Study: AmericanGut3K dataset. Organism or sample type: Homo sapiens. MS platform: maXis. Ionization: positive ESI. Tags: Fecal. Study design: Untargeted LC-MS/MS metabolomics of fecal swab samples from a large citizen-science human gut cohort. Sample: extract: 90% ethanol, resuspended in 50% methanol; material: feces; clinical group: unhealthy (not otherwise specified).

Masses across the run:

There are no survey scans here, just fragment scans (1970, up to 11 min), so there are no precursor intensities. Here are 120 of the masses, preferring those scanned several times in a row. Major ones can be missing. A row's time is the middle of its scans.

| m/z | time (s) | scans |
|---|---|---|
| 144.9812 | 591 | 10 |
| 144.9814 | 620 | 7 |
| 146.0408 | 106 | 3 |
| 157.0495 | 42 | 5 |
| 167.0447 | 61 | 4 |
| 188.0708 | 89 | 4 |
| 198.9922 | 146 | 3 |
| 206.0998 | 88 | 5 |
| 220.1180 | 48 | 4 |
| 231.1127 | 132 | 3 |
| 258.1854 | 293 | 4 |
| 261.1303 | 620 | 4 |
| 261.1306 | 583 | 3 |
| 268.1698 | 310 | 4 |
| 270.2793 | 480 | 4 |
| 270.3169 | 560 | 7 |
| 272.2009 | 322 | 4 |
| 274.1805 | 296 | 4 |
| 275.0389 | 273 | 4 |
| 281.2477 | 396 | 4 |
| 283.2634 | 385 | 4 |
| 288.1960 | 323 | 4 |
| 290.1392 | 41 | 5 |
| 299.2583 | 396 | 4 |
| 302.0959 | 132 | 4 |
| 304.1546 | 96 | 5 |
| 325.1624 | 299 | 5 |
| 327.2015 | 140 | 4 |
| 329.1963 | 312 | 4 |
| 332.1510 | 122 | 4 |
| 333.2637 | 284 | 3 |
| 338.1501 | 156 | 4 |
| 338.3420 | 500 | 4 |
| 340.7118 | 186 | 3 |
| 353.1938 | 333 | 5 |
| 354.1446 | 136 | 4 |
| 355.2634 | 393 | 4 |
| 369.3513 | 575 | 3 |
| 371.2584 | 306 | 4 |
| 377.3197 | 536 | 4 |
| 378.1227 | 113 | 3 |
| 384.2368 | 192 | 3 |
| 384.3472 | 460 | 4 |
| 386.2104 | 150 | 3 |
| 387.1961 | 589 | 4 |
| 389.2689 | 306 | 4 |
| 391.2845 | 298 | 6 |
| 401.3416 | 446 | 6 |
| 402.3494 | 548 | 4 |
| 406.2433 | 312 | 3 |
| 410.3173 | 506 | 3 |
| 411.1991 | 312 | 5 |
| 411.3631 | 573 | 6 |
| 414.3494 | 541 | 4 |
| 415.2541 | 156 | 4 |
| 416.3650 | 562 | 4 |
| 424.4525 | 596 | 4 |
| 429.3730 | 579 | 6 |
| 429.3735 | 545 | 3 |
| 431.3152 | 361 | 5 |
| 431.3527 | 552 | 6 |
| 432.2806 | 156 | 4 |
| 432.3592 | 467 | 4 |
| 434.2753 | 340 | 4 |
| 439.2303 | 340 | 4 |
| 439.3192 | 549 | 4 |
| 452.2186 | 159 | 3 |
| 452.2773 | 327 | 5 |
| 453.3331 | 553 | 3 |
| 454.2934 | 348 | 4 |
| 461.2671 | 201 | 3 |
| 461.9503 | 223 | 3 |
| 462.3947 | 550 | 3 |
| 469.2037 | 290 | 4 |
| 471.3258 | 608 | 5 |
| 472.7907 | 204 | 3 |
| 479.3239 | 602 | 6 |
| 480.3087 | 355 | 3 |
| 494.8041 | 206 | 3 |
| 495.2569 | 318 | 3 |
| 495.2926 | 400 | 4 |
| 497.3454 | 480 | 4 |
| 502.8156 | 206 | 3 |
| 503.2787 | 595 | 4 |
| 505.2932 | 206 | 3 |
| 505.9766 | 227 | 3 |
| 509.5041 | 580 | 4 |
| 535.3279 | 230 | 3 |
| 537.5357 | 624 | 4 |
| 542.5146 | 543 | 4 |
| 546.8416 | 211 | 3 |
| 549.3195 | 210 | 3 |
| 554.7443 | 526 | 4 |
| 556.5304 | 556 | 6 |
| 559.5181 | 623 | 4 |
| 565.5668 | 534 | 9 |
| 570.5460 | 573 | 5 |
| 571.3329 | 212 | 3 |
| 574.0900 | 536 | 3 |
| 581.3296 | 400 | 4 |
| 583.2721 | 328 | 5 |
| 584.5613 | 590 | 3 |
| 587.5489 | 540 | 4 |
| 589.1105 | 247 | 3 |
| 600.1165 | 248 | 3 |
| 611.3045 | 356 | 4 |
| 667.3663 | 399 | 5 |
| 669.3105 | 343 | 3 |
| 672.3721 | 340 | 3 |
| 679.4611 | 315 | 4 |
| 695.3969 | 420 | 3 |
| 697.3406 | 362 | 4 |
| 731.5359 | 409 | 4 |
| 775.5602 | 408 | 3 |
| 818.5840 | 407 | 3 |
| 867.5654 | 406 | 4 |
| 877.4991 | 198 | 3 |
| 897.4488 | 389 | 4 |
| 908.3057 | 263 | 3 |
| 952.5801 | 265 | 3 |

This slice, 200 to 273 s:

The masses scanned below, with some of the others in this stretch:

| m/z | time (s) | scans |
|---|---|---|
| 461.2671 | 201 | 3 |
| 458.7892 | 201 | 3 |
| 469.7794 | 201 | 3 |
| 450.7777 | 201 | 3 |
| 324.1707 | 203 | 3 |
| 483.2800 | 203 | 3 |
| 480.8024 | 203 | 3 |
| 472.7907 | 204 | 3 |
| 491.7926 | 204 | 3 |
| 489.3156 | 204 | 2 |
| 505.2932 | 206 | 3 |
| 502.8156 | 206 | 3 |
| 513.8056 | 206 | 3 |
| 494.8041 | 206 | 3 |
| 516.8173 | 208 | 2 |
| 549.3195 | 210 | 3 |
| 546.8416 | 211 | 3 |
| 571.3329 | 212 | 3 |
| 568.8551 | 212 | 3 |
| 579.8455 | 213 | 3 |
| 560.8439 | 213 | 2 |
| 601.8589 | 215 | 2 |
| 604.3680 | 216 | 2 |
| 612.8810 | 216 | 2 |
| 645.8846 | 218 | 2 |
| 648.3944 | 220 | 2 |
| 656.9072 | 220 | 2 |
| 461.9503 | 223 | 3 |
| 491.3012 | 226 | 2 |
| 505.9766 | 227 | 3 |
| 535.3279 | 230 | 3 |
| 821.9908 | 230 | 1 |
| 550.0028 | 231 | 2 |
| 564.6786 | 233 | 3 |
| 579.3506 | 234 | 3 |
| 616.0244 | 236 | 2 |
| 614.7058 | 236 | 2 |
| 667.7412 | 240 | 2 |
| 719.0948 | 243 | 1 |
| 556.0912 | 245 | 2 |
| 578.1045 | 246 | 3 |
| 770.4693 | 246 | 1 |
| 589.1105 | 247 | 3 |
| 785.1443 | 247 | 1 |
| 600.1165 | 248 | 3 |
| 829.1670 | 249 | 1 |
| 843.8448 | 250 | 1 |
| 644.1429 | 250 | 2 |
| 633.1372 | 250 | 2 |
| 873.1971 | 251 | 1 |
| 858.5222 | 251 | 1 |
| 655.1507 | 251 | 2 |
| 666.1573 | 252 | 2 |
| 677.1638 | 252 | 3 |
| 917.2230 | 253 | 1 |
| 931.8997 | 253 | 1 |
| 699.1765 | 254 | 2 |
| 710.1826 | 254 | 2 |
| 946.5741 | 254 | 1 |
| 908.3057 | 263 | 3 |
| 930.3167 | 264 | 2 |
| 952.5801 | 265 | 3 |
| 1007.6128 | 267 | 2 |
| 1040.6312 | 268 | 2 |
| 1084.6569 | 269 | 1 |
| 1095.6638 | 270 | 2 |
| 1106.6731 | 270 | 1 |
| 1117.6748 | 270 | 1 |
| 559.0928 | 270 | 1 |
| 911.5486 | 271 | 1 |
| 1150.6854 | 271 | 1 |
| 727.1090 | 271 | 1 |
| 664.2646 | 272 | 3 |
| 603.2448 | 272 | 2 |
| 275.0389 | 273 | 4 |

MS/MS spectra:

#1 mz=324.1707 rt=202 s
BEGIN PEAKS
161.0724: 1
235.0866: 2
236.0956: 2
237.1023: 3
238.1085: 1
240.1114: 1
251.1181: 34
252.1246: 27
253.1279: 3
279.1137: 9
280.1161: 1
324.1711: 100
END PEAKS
Composition C19H22N3O2+; not identified further.

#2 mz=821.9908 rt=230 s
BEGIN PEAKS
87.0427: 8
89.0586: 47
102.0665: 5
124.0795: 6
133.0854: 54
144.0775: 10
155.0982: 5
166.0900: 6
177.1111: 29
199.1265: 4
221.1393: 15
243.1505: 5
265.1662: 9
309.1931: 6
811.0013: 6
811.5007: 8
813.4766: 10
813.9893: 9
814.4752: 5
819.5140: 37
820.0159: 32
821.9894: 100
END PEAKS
No formula scored well. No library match.

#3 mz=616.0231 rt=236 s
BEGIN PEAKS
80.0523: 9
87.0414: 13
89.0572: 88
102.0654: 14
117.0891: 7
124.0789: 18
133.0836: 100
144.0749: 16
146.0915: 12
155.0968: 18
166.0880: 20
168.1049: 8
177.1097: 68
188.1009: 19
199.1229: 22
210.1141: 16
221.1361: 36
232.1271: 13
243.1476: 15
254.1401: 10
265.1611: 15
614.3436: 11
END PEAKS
Low-mass fragments fit 146.0915 C5H12N3O2+, 102.0654 C3H8N3O+. No formula scored well. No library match.

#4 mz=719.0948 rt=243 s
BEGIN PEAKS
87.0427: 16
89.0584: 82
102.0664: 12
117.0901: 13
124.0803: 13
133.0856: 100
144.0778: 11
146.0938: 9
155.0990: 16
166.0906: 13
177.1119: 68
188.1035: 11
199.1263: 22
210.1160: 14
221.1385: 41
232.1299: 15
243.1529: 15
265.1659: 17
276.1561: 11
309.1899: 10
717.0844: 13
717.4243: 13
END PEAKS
Low-mass fragments fit 117.0901 C6H13O2+. No formula scored well. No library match.

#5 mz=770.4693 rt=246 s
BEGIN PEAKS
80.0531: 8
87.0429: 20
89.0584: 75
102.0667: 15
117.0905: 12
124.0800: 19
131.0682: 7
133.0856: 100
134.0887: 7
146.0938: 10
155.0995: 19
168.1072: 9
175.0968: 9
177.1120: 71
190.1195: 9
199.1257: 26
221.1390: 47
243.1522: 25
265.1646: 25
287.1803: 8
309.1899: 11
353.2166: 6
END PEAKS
Low-mass fragments fit 117.0905 C6H13O2+. No formula scored well. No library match.

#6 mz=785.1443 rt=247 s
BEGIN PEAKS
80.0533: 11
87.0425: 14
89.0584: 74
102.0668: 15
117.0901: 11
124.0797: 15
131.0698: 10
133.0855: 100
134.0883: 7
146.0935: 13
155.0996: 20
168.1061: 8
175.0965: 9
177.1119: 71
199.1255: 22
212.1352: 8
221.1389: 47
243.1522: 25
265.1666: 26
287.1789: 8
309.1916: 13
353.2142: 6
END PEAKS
Low-mass fragments fit 131.0698 C6H11O3+. No formula scored well. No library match.

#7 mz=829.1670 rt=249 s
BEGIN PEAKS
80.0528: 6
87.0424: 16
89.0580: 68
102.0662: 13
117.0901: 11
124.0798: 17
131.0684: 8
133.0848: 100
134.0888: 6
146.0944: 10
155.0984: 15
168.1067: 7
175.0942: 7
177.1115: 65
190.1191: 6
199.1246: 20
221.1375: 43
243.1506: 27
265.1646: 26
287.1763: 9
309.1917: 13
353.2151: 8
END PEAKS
Low-mass fragments fit 117.0901 C6H13O2+, 102.0662 C3H8N3O+. No formula scored well. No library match.

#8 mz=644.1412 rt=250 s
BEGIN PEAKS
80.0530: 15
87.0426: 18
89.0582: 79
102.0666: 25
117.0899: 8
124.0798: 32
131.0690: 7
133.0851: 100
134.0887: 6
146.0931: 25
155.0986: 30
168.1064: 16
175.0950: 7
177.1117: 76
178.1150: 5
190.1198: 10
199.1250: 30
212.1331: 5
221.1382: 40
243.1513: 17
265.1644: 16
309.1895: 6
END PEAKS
Level 4: C23H23F2N7O13 | [M+H]+.
Fragment ions:
  m/z 102.0666 C3H8N3O+
  m/z 117.0899 C6H13O2+
  m/z 131.0690 C6H11O3+
  m/z 155.0986 C5H13F2N2O+
  m/z 175.0950 C8H15O4+
  m/z 265.1644 C13H21N4O2+

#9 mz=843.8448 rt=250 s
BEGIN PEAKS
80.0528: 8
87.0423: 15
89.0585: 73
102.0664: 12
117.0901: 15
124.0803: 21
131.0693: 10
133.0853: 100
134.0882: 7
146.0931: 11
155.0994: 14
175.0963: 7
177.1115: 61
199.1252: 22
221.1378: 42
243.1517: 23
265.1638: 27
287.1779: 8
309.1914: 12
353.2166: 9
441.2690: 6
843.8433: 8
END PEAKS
Low-mass fragments fit 131.0693 C6H11O3+, 117.0901 C6H13O2+. No formula scored well. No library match.

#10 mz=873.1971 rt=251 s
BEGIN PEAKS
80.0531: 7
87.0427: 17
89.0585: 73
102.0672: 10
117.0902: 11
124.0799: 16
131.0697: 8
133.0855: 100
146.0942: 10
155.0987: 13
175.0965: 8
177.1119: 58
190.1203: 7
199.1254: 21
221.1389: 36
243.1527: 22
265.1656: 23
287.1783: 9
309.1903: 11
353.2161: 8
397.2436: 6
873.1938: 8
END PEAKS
Low-mass fragments fit 131.0697 C6H11O3+, 117.0902 C6H13O2+. No formula scored well. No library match.

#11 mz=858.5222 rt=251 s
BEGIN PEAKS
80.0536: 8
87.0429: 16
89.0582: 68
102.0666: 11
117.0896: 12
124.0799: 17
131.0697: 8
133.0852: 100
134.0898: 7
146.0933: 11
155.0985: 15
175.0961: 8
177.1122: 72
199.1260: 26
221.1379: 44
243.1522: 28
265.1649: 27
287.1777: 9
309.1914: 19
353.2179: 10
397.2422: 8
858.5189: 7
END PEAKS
Low-mass fragments fit 131.0697 C6H11O3+. No formula scored well. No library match.

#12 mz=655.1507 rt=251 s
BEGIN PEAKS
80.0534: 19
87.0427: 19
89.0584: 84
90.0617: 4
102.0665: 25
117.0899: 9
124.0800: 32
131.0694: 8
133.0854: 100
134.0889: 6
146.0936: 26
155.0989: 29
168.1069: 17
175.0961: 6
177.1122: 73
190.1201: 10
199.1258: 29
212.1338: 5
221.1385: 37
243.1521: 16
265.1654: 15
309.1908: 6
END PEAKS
The ion is best explained as C31H21F2N8O7+.
Fragment ions:
  m/z 102.0665 C3H8N3O+

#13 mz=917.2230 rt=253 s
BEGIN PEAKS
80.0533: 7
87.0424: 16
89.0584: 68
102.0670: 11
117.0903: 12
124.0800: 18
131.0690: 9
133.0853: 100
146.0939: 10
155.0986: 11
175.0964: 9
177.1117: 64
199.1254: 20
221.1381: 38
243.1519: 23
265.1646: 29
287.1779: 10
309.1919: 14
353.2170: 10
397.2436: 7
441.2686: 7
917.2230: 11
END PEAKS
Low-mass fragments fit 117.0903 C6H13O2+. No formula scored well. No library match.

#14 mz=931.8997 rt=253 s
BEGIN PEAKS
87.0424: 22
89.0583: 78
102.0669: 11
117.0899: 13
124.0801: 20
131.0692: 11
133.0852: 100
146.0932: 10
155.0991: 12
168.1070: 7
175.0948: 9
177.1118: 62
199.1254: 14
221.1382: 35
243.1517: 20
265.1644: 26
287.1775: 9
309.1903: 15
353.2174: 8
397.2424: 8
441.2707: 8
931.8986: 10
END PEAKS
No formula scored well. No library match.

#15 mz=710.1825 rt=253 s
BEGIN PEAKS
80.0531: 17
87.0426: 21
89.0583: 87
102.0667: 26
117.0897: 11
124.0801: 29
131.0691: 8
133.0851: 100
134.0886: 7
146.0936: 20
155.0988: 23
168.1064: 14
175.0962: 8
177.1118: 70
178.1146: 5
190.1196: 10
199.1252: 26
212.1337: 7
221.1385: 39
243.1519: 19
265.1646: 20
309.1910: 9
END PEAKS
Best formula C32H29F2N7O8S as [M+H]+; not identified further.
Fragment ions:
  m/z 102.0667 C3H8N3O+
  m/z 117.0897 C6H13O2+
  m/z 131.0691 C6H11O3+
  m/z 155.0988 C5H13F2N2O+
  m/z 265.1646 C13H21N4O2+

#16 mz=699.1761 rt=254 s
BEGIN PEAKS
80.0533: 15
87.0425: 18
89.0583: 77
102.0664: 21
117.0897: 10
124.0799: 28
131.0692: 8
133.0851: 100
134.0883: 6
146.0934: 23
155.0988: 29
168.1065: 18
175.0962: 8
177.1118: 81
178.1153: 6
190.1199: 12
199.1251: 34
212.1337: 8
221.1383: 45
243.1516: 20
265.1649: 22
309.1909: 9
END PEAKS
Formula C30H25F3N8O9 ([M+H]+), rings plus double bonds: 21. No structure assigned.
Fragment ions:
  m/z 102.0664 C3H8N3O+
  m/z 131.0692 C6H11O3+
  m/z 155.0988 C5H13F2N2O+

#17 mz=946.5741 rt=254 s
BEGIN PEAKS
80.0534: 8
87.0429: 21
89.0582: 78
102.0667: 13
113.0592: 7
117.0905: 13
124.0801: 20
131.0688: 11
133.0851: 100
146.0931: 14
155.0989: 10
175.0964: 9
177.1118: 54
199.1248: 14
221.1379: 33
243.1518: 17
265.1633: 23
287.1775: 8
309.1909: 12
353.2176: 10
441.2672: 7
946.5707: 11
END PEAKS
Low-mass fragments fit 117.0905 C6H13O2+, 113.0592 C6H9O2+. No formula scored well. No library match.

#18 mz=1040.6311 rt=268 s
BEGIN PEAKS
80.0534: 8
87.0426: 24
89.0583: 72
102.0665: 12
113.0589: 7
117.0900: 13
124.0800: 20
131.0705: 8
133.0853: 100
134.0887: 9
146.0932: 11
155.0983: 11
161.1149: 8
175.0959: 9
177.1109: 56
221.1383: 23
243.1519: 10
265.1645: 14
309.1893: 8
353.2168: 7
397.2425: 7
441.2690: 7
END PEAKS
Low-mass fragments fit 113.0589 C6H9O2+. No formula scored well. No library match.

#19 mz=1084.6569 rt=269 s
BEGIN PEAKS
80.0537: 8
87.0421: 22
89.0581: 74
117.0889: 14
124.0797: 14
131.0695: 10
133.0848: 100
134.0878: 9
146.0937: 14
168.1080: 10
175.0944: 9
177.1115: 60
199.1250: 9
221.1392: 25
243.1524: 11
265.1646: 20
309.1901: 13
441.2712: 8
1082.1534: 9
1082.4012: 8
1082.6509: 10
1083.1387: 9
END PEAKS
Low-mass fragments fit 131.0695 C6H11O3+. No formula scored well. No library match.

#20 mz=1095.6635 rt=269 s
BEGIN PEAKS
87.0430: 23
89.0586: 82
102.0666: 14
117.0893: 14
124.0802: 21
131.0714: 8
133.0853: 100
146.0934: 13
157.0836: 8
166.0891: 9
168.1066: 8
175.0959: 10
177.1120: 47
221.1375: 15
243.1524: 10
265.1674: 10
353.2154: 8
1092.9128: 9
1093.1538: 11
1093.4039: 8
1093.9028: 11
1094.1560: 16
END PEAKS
No formula scored well. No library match.

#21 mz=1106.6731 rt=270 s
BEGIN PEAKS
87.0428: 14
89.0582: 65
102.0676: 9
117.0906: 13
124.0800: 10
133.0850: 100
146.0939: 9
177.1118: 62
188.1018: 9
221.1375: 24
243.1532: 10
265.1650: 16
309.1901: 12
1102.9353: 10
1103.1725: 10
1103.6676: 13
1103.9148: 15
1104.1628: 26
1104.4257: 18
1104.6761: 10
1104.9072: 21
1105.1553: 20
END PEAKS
Low-mass fragments fit 117.0906 C6H13O2+. No formula scored well. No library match.

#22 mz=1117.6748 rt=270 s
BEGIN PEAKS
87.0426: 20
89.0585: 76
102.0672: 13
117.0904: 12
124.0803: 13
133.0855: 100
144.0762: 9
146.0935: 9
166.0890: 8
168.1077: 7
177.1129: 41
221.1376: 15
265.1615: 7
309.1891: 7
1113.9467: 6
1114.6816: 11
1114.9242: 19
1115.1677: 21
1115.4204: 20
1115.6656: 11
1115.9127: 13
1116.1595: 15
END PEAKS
Low-mass fragments fit 144.0762 C5H10N3O2+, 117.0904 C6H13O2+. No formula scored well. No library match.

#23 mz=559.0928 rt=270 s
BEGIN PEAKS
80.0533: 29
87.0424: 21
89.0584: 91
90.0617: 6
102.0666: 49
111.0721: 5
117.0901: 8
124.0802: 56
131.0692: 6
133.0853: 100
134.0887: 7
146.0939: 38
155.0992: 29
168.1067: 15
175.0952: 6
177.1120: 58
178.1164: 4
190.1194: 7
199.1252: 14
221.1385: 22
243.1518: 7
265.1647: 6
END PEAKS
Low-mass fragments fit 117.0901 C6H13O2+. No formula scored well. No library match.

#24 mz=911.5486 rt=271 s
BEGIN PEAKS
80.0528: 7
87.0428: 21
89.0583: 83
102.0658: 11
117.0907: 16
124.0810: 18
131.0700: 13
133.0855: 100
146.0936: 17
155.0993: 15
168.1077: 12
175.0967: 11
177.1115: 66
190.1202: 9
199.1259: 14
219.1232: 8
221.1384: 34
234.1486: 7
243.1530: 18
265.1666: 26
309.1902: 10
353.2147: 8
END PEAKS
Low-mass fragments fit 131.0700 C6H11O3+, 117.0907 C6H13O2+, 102.0658 C3H8N3O+. No formula scored well. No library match.

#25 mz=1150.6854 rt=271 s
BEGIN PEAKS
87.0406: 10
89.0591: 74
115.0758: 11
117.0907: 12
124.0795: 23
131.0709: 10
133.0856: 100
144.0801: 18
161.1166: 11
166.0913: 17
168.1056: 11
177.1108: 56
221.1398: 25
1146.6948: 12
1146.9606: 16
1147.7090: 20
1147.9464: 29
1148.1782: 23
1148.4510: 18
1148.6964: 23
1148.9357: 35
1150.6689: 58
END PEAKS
Low-mass fragments fit 161.1166 C8H17O3+, 144.0801 C10H10N+, 117.0907 C6H13O2+, 89.0591 C4H9O2+. Possible markers: 89.0591 (polyethylene glycol unit). No formula scored well. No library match.

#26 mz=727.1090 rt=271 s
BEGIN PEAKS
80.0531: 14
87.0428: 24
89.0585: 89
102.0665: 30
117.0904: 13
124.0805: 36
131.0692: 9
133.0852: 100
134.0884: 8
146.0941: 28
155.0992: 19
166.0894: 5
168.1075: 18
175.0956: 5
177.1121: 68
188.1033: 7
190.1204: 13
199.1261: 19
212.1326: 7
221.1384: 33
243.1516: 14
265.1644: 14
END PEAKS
Ion C32H21FN8O10P+; neutral C32H20FN8O10P, RDBE 27; structure open.

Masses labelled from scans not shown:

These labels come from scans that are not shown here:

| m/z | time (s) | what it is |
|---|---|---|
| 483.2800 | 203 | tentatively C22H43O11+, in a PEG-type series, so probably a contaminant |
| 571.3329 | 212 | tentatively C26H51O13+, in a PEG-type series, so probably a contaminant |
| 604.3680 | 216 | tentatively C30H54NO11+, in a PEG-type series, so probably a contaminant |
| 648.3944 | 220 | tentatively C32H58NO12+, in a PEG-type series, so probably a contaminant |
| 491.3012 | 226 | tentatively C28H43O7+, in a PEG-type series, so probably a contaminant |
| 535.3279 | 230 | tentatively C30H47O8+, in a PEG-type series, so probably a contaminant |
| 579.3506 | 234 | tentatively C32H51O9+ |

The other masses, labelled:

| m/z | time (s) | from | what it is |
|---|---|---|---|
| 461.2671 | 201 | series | likely a PEG-type polymer or detergent, one of a series with steps of C2H4O |
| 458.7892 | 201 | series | likely a PEG-type polymer or detergent, one of a series with steps of C2H4O |
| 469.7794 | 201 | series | likely a PEG-type polymer or detergent, one of a series with steps of C2H4O |
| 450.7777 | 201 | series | likely a PEG-type polymer or detergent, one of a series with steps of C2H4O |
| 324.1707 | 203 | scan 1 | probably C19H22N3O2+ |
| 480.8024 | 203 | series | likely a PEG-type polymer or detergent, one of a series with steps of C2H4O |
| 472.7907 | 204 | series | likely a PEG-type polymer or detergent, one of a series with steps of C2H4O |
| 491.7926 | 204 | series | likely a PEG-type polymer or detergent, one of a series with steps of C2H4O |
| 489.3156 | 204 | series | likely a PEG-type polymer or detergent, one of a series with steps of C2H4O |
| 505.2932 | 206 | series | likely a PEG-type polymer or detergent, one of a series with steps of C2H4O |
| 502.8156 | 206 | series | likely a PEG-type polymer or detergent, one of a series with steps of C2H4O |
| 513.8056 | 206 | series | likely a PEG-type polymer or detergent, one of a series with steps of C2H4O |
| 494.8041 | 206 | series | likely a PEG-type polymer or detergent, one of a series with steps of C2H4O |
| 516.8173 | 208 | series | likely a PEG-type polymer or detergent, one of a series with steps of C2H4O |
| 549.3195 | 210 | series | likely a PEG-type polymer or detergent, one of a series with steps of C2H4O |
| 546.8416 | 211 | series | likely a PEG-type polymer or detergent, one of a series with steps of C2H4O |
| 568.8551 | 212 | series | likely a PEG-type polymer or detergent, one of a series with steps of C2H4O |
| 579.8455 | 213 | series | likely a PEG-type polymer or detergent, one of a series with steps of C2H4O |
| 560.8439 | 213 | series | likely a PEG-type polymer or detergent, one of a series with steps of C2H4O |
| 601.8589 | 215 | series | likely a PEG-type polymer or detergent, one of a series with steps of C2H4O |
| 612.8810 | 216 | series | likely a PEG-type polymer or detergent, one of a series with steps of C2H4O |
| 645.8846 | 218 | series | likely a PEG-type polymer or detergent, one of a series with steps of C2H4O |
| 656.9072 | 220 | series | likely a PEG-type polymer or detergent, one of a series with steps of C2H4O |
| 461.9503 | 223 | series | likely a PEG-type polymer or detergent, one of a series with steps of C2H4O |
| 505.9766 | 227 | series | likely a PEG-type polymer or detergent, one of a series with steps of C2H4O |
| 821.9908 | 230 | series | likely a PEG-type polymer or detergent, one of a series with steps of C2H4O |
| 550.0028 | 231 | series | likely a PEG-type polymer or detergent, one of a series with steps of C2H4O |
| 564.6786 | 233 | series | likely a PEG-type polymer or detergent, one of a series with steps of C2H4O |
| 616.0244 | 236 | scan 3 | not assigned |
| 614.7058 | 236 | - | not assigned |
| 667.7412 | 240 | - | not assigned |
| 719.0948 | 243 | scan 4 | not assigned |
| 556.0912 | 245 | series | likely a PEG-type polymer or detergent, one of a series with steps of C2H4O |
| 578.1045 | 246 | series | likely a PEG-type polymer or detergent, one of a series with steps of C2H4O |
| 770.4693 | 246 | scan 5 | not assigned |
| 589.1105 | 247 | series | likely a PEG-type polymer or detergent, one of a series with steps of C2H4O |
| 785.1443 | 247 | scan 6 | not assigned |
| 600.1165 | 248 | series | likely a PEG-type polymer or detergent, one of a series with steps of C2H4O |
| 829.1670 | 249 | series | likely a PEG-type polymer or detergent, one of a series with steps of C2H4O |
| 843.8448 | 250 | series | likely a PEG-type polymer or detergent, one of a series with steps of C2H4O |
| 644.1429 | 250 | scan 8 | probably C23H23F2N7O13 [M+H]+ |
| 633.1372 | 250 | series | likely a PEG-type polymer or detergent, one of a series with steps of C2H4O |
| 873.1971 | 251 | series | likely a PEG-type polymer or detergent, one of a series with steps of C2H4O |
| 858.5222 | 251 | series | likely a PEG-type polymer or detergent, one of a series with steps of C2H4O |
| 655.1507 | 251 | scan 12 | C31H21F2N8O7+ |
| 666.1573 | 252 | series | likely a PEG-type polymer or detergent, one of a series with steps of C2H4O |
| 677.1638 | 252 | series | likely a PEG-type polymer or detergent, one of a series with steps of C2H4O |
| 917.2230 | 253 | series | likely a PEG-type polymer or detergent, one of a series with steps of C2H4O |
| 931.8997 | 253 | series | likely a PEG-type polymer or detergent, one of a series with steps of C2H4O |
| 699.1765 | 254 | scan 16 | probably C30H25F3N8O9 [M+H]+ |
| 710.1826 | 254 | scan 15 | probably C32H29F2N7O8S [M+H]+ |
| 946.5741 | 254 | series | likely a PEG-type polymer or detergent, one of a series with steps of C2H4O |
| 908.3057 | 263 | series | likely a PEG-type polymer or detergent, one of a series with steps of C2H4O |
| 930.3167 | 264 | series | likely a PEG-type polymer or detergent, one of a series with steps of C2H4O |
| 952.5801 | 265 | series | likely a PEG-type polymer or detergent, one of a series with steps of C2H4O |
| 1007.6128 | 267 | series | likely a PEG-type polymer or detergent, one of a series with steps of C2H4O |
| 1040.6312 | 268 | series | likely a PEG-type polymer or detergent, one of a series with steps of C2H4O |
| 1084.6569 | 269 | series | likely a PEG-type polymer or detergent, one of a series with steps of C2H4O |
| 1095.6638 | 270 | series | likely a PEG-type polymer or detergent, one of a series with steps of C2H4O |
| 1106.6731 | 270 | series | likely a PEG-type polymer or detergent, one of a series with steps of C2H4O |
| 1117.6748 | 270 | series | likely a PEG-type polymer or detergent, one of a series with steps of C2H4O |
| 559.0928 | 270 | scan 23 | not assigned |
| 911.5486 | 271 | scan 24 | not assigned |
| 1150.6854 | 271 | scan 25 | not assigned |
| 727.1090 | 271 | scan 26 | C32H21FN8O10P+ |
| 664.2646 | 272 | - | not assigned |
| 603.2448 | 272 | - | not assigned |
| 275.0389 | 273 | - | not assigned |